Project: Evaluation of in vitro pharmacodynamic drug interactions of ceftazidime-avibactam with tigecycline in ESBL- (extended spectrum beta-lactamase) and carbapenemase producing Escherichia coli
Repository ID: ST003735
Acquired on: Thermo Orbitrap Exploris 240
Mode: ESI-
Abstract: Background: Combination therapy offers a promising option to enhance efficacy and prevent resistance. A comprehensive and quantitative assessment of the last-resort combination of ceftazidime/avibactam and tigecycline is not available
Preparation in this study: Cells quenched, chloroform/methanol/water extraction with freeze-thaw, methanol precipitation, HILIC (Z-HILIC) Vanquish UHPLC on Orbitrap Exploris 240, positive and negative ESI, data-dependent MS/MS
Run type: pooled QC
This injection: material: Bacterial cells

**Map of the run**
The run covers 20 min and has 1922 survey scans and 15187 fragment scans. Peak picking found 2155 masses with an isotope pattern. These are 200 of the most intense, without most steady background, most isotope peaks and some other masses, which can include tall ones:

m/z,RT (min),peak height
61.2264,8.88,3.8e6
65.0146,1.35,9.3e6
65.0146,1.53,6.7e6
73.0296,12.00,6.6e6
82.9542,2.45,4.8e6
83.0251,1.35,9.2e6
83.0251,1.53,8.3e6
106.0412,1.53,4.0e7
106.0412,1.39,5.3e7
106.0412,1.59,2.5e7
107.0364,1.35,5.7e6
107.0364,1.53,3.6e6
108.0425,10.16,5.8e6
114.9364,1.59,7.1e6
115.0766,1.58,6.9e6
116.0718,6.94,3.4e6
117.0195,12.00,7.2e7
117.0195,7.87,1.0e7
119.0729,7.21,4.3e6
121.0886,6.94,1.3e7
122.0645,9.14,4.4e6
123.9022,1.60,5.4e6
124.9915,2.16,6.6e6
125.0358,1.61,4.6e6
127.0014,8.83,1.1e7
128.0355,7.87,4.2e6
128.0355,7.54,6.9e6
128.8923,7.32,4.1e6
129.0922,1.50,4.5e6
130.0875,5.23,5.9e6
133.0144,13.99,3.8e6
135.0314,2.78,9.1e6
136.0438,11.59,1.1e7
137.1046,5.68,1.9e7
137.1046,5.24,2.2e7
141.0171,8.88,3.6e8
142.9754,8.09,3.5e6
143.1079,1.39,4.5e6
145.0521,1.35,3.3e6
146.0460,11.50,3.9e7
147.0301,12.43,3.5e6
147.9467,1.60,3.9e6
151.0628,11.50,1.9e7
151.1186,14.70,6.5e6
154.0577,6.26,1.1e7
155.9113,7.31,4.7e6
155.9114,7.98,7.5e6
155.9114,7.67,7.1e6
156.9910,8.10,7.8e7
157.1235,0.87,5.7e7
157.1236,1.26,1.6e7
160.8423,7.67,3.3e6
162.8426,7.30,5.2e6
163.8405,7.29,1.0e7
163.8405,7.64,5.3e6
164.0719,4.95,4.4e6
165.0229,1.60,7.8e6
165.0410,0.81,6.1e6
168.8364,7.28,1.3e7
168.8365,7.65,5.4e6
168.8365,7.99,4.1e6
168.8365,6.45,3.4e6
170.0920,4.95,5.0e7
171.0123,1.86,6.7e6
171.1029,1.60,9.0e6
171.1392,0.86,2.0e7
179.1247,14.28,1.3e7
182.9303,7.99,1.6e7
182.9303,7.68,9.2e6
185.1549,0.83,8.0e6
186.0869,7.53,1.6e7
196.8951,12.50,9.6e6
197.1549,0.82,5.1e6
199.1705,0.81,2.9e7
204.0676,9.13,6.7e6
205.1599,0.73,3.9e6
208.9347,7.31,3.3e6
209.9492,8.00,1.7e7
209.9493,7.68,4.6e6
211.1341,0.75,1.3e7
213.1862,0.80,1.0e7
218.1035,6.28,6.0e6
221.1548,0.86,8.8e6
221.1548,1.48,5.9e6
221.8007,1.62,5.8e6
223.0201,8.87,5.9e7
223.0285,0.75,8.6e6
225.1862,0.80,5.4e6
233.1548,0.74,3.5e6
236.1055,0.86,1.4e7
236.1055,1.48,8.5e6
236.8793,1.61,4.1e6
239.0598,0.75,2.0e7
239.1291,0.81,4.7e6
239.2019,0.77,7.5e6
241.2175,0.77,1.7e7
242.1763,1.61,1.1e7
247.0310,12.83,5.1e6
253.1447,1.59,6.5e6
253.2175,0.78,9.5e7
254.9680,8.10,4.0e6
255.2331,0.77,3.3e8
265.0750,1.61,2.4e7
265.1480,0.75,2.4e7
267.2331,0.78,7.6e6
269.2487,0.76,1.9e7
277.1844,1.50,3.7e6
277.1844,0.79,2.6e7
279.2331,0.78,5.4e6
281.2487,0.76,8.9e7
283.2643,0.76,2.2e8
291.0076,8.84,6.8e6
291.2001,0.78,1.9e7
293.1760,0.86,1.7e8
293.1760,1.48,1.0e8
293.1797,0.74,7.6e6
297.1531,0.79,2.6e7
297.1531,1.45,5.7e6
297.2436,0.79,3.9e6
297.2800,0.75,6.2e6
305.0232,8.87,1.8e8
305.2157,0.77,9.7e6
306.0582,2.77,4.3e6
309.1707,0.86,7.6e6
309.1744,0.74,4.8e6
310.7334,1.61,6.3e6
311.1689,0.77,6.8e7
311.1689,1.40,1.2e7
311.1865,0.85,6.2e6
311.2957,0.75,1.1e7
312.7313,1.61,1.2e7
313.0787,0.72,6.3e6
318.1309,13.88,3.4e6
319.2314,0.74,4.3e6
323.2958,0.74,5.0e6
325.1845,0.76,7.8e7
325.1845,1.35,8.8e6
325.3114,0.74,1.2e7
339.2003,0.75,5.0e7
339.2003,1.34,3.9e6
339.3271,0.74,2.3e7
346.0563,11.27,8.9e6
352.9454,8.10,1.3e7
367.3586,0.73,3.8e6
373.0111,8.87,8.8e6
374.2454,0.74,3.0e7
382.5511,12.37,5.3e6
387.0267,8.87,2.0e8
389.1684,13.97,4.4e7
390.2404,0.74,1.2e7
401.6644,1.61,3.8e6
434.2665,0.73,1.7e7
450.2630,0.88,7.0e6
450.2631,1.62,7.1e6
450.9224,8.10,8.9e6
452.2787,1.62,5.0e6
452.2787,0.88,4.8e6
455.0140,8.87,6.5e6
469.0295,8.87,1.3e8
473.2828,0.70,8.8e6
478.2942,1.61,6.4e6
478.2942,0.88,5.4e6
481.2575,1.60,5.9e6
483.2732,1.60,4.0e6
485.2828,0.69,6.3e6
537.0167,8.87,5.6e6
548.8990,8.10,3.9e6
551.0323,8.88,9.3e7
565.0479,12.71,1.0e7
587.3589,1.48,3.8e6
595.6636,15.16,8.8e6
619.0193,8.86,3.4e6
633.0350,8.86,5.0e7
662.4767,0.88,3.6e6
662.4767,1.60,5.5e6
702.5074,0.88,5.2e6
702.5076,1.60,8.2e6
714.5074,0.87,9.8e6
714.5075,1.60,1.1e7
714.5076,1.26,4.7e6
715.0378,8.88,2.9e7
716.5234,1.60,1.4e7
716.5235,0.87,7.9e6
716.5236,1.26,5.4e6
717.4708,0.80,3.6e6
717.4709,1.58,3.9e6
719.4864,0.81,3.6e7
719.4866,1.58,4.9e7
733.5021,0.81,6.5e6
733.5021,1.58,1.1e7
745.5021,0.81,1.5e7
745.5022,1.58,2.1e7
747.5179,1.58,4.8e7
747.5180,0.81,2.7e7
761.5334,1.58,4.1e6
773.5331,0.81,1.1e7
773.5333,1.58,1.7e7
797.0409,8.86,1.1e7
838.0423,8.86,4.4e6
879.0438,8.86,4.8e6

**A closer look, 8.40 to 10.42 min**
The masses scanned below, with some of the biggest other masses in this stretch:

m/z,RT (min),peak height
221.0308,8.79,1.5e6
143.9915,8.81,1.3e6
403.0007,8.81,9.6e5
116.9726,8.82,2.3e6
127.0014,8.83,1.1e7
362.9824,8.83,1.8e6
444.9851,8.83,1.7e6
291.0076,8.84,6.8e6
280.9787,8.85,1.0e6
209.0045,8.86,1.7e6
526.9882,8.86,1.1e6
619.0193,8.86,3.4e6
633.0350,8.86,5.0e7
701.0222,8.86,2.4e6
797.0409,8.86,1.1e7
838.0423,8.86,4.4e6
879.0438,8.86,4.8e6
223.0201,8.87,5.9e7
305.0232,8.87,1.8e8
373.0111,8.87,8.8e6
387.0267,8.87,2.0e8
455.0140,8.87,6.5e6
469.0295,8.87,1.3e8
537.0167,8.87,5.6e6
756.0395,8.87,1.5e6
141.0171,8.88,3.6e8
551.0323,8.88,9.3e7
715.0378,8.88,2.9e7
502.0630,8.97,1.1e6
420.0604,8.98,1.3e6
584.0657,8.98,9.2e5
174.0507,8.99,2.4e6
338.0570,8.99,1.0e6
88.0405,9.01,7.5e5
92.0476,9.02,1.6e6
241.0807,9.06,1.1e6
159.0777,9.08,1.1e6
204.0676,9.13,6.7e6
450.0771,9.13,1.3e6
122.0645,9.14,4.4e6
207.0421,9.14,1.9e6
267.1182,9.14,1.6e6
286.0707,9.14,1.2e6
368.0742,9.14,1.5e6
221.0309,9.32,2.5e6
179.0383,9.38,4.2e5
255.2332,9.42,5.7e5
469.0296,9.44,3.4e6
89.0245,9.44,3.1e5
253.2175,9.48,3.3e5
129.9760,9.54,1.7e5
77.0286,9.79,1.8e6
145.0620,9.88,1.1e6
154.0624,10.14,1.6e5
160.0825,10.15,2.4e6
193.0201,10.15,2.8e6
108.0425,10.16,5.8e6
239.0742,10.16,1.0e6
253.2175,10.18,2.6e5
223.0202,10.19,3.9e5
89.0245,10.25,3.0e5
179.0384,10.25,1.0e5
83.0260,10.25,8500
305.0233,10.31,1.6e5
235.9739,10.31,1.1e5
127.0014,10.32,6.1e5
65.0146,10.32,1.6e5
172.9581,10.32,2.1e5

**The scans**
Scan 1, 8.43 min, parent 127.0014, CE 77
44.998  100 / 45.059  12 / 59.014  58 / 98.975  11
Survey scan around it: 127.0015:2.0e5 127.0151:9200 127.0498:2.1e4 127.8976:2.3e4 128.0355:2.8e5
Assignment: Probably not a sample metabolite as such: salt cluster ion, C3H4O4Na-. This scan alone may not settle the call.

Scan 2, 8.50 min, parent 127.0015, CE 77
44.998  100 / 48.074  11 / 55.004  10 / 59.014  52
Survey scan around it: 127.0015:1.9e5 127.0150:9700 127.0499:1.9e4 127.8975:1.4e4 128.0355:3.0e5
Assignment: Probably not a sample metabolite as such: salt cluster ion, C3H4O4Na-.

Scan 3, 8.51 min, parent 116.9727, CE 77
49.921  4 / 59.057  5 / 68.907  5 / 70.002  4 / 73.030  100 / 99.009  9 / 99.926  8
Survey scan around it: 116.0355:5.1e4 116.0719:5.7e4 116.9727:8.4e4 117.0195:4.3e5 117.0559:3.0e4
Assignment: Formula: undetermined. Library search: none. The spectrum may be mixed.

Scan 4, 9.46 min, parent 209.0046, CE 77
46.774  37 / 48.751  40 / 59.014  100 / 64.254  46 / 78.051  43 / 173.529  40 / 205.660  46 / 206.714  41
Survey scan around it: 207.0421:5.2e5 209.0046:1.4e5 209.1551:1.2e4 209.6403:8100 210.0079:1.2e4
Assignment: Probably not a sample metabolite as such: salt cluster ion, C5H7O6Na2-. This scan alone may not settle the call.

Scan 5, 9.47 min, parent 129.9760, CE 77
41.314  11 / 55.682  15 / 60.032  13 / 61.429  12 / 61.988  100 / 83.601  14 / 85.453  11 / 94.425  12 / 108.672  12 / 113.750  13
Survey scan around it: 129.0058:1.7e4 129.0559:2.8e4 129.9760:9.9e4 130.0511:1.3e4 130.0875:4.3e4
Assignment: Probably not a sample metabolite as such: salt cluster ion, CHNO5Na-. This scan alone may not settle the call.

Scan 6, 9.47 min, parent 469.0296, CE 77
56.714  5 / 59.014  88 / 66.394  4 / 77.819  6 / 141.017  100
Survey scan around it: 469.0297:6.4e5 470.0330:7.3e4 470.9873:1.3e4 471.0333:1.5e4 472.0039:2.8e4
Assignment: Probably not a sample metabolite as such: salt cluster ion, C12H18O12Na5-.

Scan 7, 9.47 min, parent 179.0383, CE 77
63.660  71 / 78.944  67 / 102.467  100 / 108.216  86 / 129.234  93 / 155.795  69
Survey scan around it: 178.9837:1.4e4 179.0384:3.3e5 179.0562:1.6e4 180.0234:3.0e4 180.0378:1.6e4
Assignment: Best ion formula, uncertain: C6H11O4S-. This scan alone may not settle the call. Some main peaks are unassigned, so the spectrum may be mixed.

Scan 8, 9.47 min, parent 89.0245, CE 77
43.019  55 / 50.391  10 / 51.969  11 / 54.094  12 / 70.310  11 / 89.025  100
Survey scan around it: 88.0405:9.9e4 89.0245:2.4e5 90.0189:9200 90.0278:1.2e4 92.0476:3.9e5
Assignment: Losses from the precursor: CH2O2 to 43.019. Ion formula C3H5O3-; adduct and structure open. This scan alone may not settle the call.

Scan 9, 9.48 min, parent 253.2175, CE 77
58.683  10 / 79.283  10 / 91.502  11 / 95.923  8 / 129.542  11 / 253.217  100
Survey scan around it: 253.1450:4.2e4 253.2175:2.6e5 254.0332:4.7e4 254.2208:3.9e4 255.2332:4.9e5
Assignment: Ion formula C16H29O2-; adduct and structure open. This scan alone may not settle the call.

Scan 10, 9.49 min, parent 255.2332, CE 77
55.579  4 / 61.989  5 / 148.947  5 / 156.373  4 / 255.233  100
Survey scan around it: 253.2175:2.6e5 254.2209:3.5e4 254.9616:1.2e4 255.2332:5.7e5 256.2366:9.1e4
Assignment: Ion formula C16H31O2-; adduct and structure open. This scan alone may not settle the call.

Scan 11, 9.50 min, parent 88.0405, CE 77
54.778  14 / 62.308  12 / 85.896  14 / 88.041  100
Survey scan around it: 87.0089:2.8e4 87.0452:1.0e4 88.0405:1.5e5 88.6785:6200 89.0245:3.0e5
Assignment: Ion formula C3H6NO2-; adduct and structure open. This scan alone may not settle the call.

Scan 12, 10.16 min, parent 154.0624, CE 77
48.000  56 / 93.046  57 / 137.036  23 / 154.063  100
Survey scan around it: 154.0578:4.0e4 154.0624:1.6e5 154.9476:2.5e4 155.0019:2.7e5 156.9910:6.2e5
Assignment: Ion formula C6H8N3O2-; adduct and structure open.

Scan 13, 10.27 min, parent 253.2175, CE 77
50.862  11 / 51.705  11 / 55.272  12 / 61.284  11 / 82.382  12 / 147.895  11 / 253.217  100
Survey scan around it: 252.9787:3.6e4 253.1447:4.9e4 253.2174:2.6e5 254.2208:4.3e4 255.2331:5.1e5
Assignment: Ion formula C16H29O2-; adduct and structure open. This scan alone may not settle the call.

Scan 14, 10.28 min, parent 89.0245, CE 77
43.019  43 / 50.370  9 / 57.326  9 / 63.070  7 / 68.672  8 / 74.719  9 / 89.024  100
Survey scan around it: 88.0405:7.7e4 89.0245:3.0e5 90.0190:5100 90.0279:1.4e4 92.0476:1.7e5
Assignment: Losses from the precursor: CH2O2 to 43.019. Ion formula C3H5O3-; adduct and structure open. This scan alone may not settle the call.

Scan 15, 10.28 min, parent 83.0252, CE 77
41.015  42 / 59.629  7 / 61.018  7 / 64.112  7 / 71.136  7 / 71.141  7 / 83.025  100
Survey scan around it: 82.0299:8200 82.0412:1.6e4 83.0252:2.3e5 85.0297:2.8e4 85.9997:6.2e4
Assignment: Losses from the precursor: C2H2O to 41.015. C3H3N2O-; most likely C3H4N2O as [M-H]-. No structure assigned. This scan alone may not settle the call.
Possible structures for C3H4N2O [M-H]- (probability): N-cyanoacetamide, CC(=O)NC#N 38%; not listed 62%

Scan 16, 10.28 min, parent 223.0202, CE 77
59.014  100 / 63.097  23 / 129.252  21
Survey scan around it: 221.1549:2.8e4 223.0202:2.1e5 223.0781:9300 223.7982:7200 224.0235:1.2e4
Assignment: Probably not a sample metabolite as such: salt cluster ion, C6H9O6Na2-. This scan alone may not settle the call.

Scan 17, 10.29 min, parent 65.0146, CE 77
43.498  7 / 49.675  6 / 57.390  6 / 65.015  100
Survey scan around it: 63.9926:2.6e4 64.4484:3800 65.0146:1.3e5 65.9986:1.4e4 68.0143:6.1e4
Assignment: Best ion formula, uncertain: C3HN2-. This scan alone may not settle the call.

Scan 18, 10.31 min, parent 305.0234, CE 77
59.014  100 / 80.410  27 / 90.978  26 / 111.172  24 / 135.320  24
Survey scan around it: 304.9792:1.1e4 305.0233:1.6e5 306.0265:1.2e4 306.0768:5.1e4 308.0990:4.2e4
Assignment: Probably not a sample metabolite as such: salt cluster ion, C8H12O8Na3-. This scan alone may not settle the call.

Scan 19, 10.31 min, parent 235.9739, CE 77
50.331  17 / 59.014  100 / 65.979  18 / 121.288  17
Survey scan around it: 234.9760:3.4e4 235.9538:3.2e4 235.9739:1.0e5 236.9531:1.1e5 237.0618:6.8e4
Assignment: Reads as inorganic or metal-containing ion. This scan alone may not settle the call.

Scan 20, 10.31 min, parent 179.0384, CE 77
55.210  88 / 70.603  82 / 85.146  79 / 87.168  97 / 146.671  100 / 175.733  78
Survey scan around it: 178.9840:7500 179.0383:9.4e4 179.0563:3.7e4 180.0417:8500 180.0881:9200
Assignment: Best ion formula, uncertain: C6H11O4S-. This scan alone may not settle the call. Some main peaks are unassigned, so the spectrum may be mixed.

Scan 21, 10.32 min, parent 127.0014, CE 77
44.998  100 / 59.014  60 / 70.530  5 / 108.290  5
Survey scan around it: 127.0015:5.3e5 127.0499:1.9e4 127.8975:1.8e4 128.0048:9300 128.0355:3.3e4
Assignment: Probably not a sample metabolite as such: salt cluster ion, C3H4O4Na-.

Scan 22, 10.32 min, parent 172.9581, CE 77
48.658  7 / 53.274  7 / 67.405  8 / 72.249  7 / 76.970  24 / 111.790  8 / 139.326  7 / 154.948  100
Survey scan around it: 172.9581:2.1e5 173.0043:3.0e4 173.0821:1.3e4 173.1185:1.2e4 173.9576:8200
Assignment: Losses from the precursor: H2O to 154.948. Ion formula C2H5O5S2-; adduct and structure open. This scan alone may not settle the call.

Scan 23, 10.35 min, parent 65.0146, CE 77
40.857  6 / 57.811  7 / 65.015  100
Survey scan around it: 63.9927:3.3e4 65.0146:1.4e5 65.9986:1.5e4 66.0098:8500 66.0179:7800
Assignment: Ion formula C3HN2-; adduct and structure open. This scan alone may not settle the call.

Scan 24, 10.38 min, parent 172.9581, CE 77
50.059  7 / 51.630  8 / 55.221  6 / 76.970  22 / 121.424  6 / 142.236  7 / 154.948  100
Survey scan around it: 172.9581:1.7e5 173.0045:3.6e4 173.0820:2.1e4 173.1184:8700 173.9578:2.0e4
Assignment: Losses from the precursor: H2O to 154.948. Ion formula C2H5O5S2-; adduct and structure open. This scan alone may not settle the call.

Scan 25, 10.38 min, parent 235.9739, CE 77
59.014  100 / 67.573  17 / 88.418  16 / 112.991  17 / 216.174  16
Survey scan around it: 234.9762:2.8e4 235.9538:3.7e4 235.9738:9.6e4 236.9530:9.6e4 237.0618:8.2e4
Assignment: Reads as inorganic or metal-containing ion. This scan alone may not settle the call.

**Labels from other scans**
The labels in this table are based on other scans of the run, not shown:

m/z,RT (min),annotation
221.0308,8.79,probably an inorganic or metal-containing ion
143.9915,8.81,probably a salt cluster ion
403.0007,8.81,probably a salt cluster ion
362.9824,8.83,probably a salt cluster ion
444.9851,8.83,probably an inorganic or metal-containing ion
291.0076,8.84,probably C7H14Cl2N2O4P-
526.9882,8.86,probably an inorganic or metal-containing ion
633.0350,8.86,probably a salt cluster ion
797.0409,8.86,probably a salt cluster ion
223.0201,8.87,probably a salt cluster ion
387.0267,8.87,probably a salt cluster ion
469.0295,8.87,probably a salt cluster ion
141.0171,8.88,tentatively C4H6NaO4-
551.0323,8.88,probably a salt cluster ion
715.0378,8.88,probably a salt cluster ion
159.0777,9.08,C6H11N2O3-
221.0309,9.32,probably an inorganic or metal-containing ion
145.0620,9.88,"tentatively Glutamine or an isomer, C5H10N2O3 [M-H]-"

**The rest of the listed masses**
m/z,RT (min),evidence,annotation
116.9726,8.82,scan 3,unlabelled
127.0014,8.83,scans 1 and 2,probably a salt cluster ion
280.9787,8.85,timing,probably [M+Cl]- of the molecule that gives 291.0076 (C6H13Cl2N2O2P)
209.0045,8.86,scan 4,probably a salt cluster ion
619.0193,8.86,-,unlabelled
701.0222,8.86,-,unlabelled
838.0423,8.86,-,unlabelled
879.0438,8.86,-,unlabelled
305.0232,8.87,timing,probably [M+CH3COO]- of the molecule that gives 291.0076 (C6H13Cl2N2O2P)
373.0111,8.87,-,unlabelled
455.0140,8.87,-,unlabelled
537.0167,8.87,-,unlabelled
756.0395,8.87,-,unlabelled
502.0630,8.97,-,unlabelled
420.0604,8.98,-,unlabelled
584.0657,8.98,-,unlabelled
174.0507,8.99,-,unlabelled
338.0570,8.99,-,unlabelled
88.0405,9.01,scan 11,probably C3H6NO2-
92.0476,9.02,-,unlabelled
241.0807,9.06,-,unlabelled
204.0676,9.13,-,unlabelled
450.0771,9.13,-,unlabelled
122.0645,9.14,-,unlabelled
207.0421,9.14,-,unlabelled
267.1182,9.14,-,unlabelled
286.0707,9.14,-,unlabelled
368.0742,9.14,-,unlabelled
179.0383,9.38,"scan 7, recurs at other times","tentatively C6H11O4S- (the spectrum may be mixed) (perhaps background, or a peak's tail)"
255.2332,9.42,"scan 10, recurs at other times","probably C16H31O2- (perhaps background, or a peak's tail)"
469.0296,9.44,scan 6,probably a salt cluster ion
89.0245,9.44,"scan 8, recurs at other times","probably C3H5O3- (perhaps background, or a peak's tail)"
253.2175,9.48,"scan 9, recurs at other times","probably C16H29O2- (perhaps background, or a peak's tail)"
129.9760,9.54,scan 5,probably a salt cluster ion
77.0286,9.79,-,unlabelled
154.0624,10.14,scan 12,C6H8N3O2-
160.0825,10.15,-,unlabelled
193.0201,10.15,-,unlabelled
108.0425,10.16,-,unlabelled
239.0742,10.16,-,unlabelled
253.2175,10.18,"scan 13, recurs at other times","probably C16H29O2- (perhaps background, or a peak's tail)"
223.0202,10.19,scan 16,probably a salt cluster ion
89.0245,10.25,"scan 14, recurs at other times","probably C3H5O3- (perhaps background, or a peak's tail)"
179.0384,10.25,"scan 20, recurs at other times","tentatively C6H11O4S- (the spectrum may be mixed) (perhaps background, or a peak's tail)"
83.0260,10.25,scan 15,probably C3H4N2O [M-H]-
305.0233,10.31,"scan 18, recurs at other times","probably a salt cluster ion (perhaps background, or a peak's tail)"
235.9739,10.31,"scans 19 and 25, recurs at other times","probably an inorganic or metal-containing ion (perhaps background, or a peak's tail)"
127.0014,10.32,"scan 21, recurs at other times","probably a salt cluster ion (perhaps background, or a peak's tail)"
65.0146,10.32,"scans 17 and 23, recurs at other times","tentatively C3HN2- (perhaps background, or a peak's tail)"
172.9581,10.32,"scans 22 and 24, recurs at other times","probably C2H5O5S2- (perhaps background, or a peak's tail)"

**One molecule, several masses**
- At 8.84 min, 3 masses probably come from one molecule, C6H13Cl2N2O2P: 291.0076 [M+HCOO]-, 305.0232 [M+CH3COO]- and 280.9787 [M+Cl]-.